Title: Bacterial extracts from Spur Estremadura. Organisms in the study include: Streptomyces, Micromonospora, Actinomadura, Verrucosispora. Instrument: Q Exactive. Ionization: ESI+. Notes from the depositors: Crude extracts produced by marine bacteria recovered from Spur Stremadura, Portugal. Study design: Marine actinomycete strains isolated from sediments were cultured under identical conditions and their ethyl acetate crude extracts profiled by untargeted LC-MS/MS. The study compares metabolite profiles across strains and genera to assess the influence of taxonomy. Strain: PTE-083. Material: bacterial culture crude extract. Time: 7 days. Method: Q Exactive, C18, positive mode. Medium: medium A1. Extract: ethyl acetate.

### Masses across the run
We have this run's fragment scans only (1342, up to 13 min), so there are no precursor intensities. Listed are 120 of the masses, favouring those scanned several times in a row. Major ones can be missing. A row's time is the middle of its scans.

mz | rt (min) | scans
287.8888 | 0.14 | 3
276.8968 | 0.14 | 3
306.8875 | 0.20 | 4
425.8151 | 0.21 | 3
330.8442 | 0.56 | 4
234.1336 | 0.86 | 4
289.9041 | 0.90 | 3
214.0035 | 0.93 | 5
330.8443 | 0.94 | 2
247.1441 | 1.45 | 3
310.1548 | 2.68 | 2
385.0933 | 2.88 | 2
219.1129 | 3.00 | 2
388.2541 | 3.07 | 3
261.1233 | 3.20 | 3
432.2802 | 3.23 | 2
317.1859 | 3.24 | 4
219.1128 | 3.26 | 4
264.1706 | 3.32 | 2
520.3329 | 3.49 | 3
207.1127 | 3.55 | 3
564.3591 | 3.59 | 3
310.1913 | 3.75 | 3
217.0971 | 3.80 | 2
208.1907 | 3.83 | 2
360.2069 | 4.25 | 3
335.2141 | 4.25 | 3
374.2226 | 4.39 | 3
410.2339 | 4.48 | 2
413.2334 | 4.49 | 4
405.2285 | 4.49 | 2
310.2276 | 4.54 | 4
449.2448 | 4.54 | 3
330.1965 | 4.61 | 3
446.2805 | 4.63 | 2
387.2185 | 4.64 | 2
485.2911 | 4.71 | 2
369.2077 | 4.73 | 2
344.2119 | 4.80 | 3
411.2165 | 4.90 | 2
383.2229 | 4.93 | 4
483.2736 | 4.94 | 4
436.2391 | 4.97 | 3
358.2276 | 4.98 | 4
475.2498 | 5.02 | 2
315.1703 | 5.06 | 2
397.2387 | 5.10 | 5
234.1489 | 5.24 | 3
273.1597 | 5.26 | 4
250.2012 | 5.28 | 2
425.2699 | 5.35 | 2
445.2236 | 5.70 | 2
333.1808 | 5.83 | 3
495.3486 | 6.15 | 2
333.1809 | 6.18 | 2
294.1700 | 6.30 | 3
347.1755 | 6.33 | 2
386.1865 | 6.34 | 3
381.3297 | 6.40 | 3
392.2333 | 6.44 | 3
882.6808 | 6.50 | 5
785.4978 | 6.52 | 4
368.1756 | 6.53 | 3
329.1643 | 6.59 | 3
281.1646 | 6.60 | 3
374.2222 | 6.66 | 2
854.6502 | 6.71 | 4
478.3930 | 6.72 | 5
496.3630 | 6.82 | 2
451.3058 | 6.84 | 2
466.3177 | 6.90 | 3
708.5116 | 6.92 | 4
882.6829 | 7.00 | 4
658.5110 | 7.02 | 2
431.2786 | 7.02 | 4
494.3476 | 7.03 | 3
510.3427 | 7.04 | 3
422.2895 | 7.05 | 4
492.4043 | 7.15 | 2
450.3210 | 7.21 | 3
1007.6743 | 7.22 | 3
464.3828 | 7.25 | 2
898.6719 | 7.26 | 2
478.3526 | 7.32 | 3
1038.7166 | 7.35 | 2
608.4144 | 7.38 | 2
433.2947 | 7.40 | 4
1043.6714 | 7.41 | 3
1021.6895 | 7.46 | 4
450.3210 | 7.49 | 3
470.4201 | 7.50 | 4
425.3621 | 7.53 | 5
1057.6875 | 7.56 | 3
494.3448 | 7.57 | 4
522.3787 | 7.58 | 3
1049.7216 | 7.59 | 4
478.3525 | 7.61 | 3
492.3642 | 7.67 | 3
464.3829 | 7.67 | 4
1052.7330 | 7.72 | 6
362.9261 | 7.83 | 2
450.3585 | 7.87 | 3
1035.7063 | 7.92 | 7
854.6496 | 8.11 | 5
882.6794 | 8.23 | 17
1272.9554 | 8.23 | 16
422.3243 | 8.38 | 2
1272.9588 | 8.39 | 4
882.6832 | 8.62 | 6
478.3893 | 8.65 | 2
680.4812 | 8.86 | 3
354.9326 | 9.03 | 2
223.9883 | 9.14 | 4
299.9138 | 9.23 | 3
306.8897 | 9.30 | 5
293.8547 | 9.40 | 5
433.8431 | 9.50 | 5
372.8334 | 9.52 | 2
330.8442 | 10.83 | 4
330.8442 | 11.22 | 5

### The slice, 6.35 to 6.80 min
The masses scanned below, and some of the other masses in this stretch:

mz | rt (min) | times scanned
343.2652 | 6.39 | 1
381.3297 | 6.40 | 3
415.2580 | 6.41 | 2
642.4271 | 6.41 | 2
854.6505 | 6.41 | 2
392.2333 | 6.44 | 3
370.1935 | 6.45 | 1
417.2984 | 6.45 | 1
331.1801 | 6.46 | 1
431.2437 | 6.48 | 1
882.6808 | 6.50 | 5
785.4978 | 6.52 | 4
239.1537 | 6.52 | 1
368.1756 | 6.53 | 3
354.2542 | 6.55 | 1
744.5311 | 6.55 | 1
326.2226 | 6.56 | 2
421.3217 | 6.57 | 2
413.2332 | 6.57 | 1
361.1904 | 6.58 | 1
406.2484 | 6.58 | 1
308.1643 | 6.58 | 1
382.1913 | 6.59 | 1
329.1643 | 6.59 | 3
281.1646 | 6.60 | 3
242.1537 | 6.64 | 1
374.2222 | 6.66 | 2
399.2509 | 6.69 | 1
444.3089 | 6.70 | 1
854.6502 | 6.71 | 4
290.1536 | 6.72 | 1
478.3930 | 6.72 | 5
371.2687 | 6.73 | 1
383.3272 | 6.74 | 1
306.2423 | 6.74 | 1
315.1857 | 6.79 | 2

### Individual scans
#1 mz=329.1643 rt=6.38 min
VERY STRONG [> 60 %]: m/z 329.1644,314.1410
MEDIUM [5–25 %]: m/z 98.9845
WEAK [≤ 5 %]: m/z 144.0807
Ion formula probably C22H21N2O+. This ion alone may not settle the call.
Annotated peaks:
- 144.0807 = C10H10N+
- 314.1410 = C21H18N2O+•
- 329.1644 = precursor

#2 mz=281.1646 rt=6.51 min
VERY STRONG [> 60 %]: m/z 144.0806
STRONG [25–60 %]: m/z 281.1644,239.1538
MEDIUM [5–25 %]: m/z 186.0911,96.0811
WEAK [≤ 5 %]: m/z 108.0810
Ion formula probably C18H21N2O+.
Annotated peaks:
- 96.0811 = C6H10N+
- 108.0810 = C7H10N+
- 144.0806 = C10H10N+
- 186.0911 = C12H12NO+ loss of C6H9N
- 239.1538 = C16H19N2+ loss of C2H2O
- 281.1644 = precursor

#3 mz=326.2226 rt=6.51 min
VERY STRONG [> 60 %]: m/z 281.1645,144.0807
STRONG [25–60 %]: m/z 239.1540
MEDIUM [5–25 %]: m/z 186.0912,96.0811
Formula only (level 4): C20H27N3O, [M+H]+.
Annotated peaks:
- 96.0811 = C6H10N+
- 144.0807 = C10H10N+
- 186.0912 = C12H12NO+
- 239.1540 = C16H19N2+ loss of C4H9NO
- 281.1645 = C18H21N2O+ loss of C2H7N

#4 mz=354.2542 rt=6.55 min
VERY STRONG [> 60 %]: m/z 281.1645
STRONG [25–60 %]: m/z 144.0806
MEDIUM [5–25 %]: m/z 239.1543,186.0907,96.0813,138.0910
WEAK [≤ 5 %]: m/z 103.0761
Best formula C22H31N3O as [M+H]+; not identified further.
Annotated peaks:
- 96.0813 = C6H10N+
- 138.0910 = C8H12NO+
- 144.0806 = C10H10N+
- 186.0907 = C12H12NO+
- 239.1543 = C16H19N2+
- 281.1645 = C18H21N2O+ loss of C4H11N

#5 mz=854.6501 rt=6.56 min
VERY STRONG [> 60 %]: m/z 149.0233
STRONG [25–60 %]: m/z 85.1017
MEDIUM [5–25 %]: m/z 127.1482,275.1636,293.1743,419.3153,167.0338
Likely formula C26H42O4 ([2M+NH4]+, ion C52H88NO8+). Class: Benzene and substituted derivatives. This ion alone may not settle the call.
Annotated peaks:
- 85.1017 = C6H13+
- 127.1482 = C9H19+
- 149.0233 = C8H5O3+
- 167.0338 = C8H7O4+
- 275.1636 = C17H23O3+
- 293.1743 = C17H25O4+
- 419.3153 = C26H43O4+

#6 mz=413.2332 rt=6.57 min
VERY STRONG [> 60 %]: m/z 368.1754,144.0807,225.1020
Ion formula probably C26H29N4O+.
Ranked candidates for C26H28N4O [M+H]+:
- CCN(CCc1c[nH]c2ccccc12)C(=O)c1cnc(C)nc1-c1ccc(C)c(C)c1 (11%)
- not listed (89%)
Annotated peaks:
- 144.0807 = C10H10N+
- 225.1020 = C14H13N2O+
- 368.1754 = C24H22N3O+ loss of C2H7N

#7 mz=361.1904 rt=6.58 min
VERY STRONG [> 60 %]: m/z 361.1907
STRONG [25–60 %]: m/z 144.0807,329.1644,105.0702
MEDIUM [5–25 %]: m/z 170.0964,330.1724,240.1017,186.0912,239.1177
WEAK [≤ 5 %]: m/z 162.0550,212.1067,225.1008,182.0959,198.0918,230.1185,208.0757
Ion formula probably C23H25N2O2+.
Annotated peaks:
- 105.0702 = C8H9+
- 144.0807 = C10H10N+
- 162.0550 = C9H8NO2+
- 170.0964 = C12H12N+
- 182.0959 = C13H12N+
- 186.0912 = C12H12NO+
- 198.0918 = C13H12NO+
- 208.0757 = C14H10NO+
- 212.1067 = C14H14NO+
- 230.1185 = C14H16NO2+
- 239.1177 = C15H15N2O+
- 240.1017 = C15H14NO2+
- 329.1644 = C22H21N2O+ loss of CH4O
- 330.1724 = C22H22N2O+•
- 361.1907 = precursor

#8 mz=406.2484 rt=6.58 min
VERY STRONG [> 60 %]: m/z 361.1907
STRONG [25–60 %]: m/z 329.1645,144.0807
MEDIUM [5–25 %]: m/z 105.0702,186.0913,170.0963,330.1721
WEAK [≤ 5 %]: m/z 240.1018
Likely formula C25H31N3O2 ([M+H]+, ion C25H32N3O2+).
Annotated peaks:
- 105.0702 = C8H9+
- 144.0807 = C10H10N+
- 170.0963 = C12H12N+
- 186.0913 = C12H12NO+
- 240.1018 = C15H14NO2+
- 329.1645 = C22H21N2O+
- 361.1907 = C23H25N2O2+ loss of C2H7N

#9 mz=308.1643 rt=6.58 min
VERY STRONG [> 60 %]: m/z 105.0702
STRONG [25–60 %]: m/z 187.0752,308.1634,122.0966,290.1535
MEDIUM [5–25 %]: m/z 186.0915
Formula C20H21NO2 ([M+H]+), rings plus double bonds: 11. No structure assigned.
Annotated peaks:
- 105.0702 = C8H9+
- 122.0966 = C8H12N+
- 186.0915 = C12H12NO+
- 187.0752 = C12H11O2+
- 290.1535 = C20H20NO+ loss of H2O
- 308.1634 = precursor

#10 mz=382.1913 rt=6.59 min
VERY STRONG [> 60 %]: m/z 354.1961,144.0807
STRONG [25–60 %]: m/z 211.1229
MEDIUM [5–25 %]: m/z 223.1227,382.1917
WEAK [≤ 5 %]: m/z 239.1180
Likely formula C25H23N3O ([M+H]+, ion C25H24N3O+).
Annotated peaks:
- 144.0807 = C10H10N+
- 211.1229 = C14H15N2+
- 223.1227 = C15H15N2+
- 239.1180 = C15H15N2O+
- 354.1961 = C24H24N3+ loss of CO
- 382.1917 = precursor

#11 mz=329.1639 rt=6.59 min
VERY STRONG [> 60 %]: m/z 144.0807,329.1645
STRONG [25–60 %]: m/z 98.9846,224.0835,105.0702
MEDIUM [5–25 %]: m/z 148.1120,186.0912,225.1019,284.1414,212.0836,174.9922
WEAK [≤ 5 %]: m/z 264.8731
Ion formula probably C22H21N2O+.
Annotated peaks:
- 105.0702 = C8H9+
- 144.0807 = C10H10N+
- 148.1120 = C10H14N+
- 186.0912 = C12H12NO+
- 225.1019 = C14H13N2O+
- 329.1645 = precursor

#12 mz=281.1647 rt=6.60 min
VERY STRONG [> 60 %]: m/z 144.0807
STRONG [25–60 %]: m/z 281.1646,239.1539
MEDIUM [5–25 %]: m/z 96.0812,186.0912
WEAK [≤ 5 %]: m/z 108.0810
Ion formula probably C18H21N2O+.
Annotated peaks:
- 96.0812 = C6H10N+
- 108.0810 = C7H10N+
- 144.0807 = C10H10N+
- 186.0912 = C12H12NO+ loss of C6H9N
- 239.1539 = C16H19N2+ loss of C2H2O
- 281.1646 = precursor

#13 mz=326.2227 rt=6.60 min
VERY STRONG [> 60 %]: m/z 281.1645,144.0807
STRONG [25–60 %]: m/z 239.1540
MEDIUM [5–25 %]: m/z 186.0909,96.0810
Level 4: C20H27N3O | [M+H]+.
Annotated peaks:
- 96.0810 = C6H10N+
- 144.0807 = C10H10N+
- 186.0909 = C12H12NO+
- 239.1540 = C16H19N2+ loss of C4H9NO
- 281.1645 = C18H21N2O+ loss of C2H7N

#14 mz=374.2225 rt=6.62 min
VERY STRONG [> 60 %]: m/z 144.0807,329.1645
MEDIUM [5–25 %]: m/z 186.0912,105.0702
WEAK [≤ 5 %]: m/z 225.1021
Likely formula C24H27N3O ([M+H]+, ion C24H28N3O+). Class: Indoles and derivatives.
Annotated peaks:
- 105.0702 = C8H9+
- 144.0807 = C10H10N+
- 186.0912 = C12H12NO+
- 225.1021 = C14H13N2O+
- 329.1645 = C22H21N2O+ loss of C2H7N

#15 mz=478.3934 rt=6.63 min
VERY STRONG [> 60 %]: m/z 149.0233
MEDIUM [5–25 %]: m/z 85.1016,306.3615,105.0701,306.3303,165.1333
Fragments with one fitting formula: 105.0701 C8H9+, 85.1016 C6H13+. Formula: undetermined. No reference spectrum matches.

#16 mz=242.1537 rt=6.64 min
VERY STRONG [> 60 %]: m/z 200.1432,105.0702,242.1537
Ion formula C16H20NO+; adduct and structure open.
Annotated peaks:
- 105.0702 = C8H9+
- 200.1432 = C14H18N+ loss of C2H2O
- 242.1537 = precursor

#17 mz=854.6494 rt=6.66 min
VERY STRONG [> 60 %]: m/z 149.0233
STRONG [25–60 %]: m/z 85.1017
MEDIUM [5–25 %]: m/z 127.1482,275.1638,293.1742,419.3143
Ion formula probably C52H88NO8+. This ion alone may not settle the call.
Annotated peaks:
- 85.1017 = C6H13+
- 127.1482 = C9H19+
- 149.0233 = C8H5O3+
- 275.1638 = C17H23O3+
- 293.1742 = C17H25O4+
- 419.3143 = C26H43O4+

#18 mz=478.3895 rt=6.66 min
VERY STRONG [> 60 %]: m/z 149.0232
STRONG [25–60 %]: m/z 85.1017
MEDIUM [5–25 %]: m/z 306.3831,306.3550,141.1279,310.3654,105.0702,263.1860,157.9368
Ion formula C29H52NO4+; adduct and structure open. Class: Benzene and substituted derivatives. This scan alone may not settle the call.
Annotated peaks:
- 85.1017 = C6H13+
- 105.0702 = C8H9+
- 141.1279 = C9H17O+
- 149.0232 = C8H5O3+

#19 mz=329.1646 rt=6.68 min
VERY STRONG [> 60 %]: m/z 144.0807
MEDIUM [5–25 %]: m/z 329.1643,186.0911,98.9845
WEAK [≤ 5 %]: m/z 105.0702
Ion formula probably C22H21N2O+.
Annotated peaks:
- 105.0702 = C8H9+
- 144.0807 = C10H10N+
- 186.0911 = C12H12NO+
- 329.1643 = precursor

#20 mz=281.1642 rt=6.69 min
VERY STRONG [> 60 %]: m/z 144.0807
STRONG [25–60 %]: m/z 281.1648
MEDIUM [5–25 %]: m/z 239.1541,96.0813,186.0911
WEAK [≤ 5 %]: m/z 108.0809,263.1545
Likely formula C18H20N2O ([M+H]+, ion C18H21N2O+).
Annotated peaks:
- 96.0813 = C6H10N+
- 108.0809 = C7H10N+
- 144.0807 = C10H10N+
- 186.0911 = C12H12NO+ loss of C6H9N
- 239.1541 = C16H19N2+ loss of C2H2O
- 263.1545 = C18H19N2+ loss of H2O
- 281.1648 = precursor

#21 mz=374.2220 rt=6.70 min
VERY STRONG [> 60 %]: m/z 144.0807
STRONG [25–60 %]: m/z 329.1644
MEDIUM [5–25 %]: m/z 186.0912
Likely formula C24H27N3O ([M+H]+, ion C24H28N3O+). Class: Indoles and derivatives.
Annotated peaks:
- 144.0807 = C10H10N+
- 186.0912 = C12H12NO+
- 329.1644 = C22H21N2O+ loss of C2H7N

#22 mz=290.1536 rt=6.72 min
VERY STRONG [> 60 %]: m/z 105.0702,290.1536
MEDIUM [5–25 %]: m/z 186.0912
Likely formula C20H19NO ([M+H]+, ion C20H20NO+).
Ranked candidates for C20H19NO [M+H]+:
- N-[(4-methylphenyl)methyl]-4-phenoxyaniline, Cc1ccc(CNc2ccc(Oc3ccccc3)cc2)cc1 (6%)
- 4-phenoxy-N-(2-phenylethyl)aniline, c1ccc(CCNc2ccc(Oc3ccccc3)cc2)cc1 (3%)
- 3-phenoxy-N-(2-phenylethyl)aniline, c1ccc(CCNc2cccc(Oc3ccccc3)c2)cc1 (3%)
- not listed (88%)
Annotated peaks:
- 105.0702 = C8H9+
- 186.0912 = C12H12NO+
- 290.1536 = precursor

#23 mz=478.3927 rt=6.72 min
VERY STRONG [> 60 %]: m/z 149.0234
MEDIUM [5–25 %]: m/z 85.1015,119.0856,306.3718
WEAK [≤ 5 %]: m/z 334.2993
Fragments with one fitting formula: 119.0856 C9H11+, 85.1015 C6H13+. Formula candidates: C26H56NO4S+ 0.18. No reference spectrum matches.

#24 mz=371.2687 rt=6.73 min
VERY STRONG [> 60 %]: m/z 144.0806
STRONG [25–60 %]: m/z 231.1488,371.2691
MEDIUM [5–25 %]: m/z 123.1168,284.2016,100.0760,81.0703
Ion formula probably C23H35N2O2+.
Annotated peaks:
- 81.0703 = C6H9+
- 100.0760 = C5H10NO+
- 123.1168 = C9H15+
- 144.0806 = C10H10N+
- 231.1488 = C14H19N2O+
- 284.2016 = C19H26NO+ loss of C4H9NO
- 371.2691 = precursor

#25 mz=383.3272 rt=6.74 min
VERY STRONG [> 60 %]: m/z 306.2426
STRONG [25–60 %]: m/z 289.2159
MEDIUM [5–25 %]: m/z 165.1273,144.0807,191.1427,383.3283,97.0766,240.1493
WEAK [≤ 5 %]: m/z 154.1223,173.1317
Ion formula probably C22H43N2O3+. The call may need more than this one scan.
Annotated peaks:
- 97.0766 = C5H9N2+
- 144.0807 = C10H10N+
- 154.1223 = C9H16NO+
- 165.1273 = C11H17O+
- 173.1317 = C13H17+
- 191.1427 = C13H19O+
- 306.2426 = C19H32NO2+
- 383.3283 = precursor

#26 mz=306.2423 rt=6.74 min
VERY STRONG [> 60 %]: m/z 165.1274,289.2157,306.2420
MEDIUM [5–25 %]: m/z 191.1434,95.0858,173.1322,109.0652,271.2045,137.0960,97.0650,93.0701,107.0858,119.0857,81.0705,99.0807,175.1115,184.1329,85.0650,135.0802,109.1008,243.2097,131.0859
Ion formula probably C19H32NO2+.
Annotated peaks:
- 81.0705 = C6H9+
- 85.0650 = C5H9O+
- 93.0701 = C7H9+
- 95.0858 = C7H11+
- 97.0650 = C6H9O+
- 99.0807 = C6H11O+
- 107.0858 = C8H11+
- 109.0652 = C7H9O+
- 109.1008 = C8H13+
- 119.0857 = C9H11+
- 131.0859 = C10H11+
- 135.0802 = C9H11O+
- 137.0960 = C9H13O+
- 165.1274 = C11H17O+
- 173.1322 = C13H17+
- 175.1115 = C12H15O+
- 184.1329 = C10H18NO2+
- 191.1434 = C13H19O+
- 289.2157 = C19H29O2+ loss of NH3
- 306.2420 = precursor

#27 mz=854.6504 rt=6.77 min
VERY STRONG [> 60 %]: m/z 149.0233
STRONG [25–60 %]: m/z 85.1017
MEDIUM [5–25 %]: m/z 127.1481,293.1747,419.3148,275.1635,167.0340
Likely formula C26H42O4 ([2M+NH4]+, ion C52H88NO8+). Class: Benzene and substituted derivatives. This ion alone may not settle the call.
Annotated peaks:
- 85.1017 = C6H13+
- 127.1481 = C9H19+
- 149.0233 = C8H5O3+
- 167.0340 = C8H7O4+
- 275.1635 = C17H23O3+
- 293.1747 = C17H25O4+
- 419.3148 = C26H43O4+

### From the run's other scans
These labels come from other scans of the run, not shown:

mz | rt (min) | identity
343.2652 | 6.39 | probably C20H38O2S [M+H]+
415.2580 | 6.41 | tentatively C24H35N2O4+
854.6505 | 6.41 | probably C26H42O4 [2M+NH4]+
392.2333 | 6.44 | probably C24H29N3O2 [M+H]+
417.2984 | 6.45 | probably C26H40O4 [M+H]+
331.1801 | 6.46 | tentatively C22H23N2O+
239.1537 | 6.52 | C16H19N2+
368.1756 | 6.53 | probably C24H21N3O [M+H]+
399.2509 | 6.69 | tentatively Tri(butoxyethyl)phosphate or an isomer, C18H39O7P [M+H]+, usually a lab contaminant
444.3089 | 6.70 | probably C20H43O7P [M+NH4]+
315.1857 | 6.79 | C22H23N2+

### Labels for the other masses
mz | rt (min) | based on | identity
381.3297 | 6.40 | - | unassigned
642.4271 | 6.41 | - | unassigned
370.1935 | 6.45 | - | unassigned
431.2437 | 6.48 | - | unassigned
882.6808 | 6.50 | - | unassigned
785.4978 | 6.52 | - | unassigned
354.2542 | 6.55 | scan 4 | probably C22H31N3O [M+H]+
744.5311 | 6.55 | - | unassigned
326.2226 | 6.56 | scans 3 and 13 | probably C20H27N3O [M+H]+
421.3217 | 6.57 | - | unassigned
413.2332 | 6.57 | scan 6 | tentatively C26H29N4O+
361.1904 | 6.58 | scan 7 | tentatively C23H25N2O2+
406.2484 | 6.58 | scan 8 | probably C25H31N3O2 [M+H]+
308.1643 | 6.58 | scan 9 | probably C20H21NO2 [M+H]+
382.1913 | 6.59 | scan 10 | probably C25H23N3O [M+H]+
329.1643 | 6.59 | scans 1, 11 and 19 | tentatively C22H21N2O+
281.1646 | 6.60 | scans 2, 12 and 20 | probably C18H20N2O [M+H]+
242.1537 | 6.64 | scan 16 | C16H20NO+
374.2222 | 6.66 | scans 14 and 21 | probably C24H27N3O [M+H]+
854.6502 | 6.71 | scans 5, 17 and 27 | probably C26H42O4 [2M+NH4]+
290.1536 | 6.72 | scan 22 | probably C20H19NO [M+H]+
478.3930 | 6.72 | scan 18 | probably C29H52NO4+
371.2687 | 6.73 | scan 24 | tentatively C23H35N2O2+
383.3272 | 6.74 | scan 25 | tentatively C22H43N2O3+
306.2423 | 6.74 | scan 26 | tentatively C19H32NO2+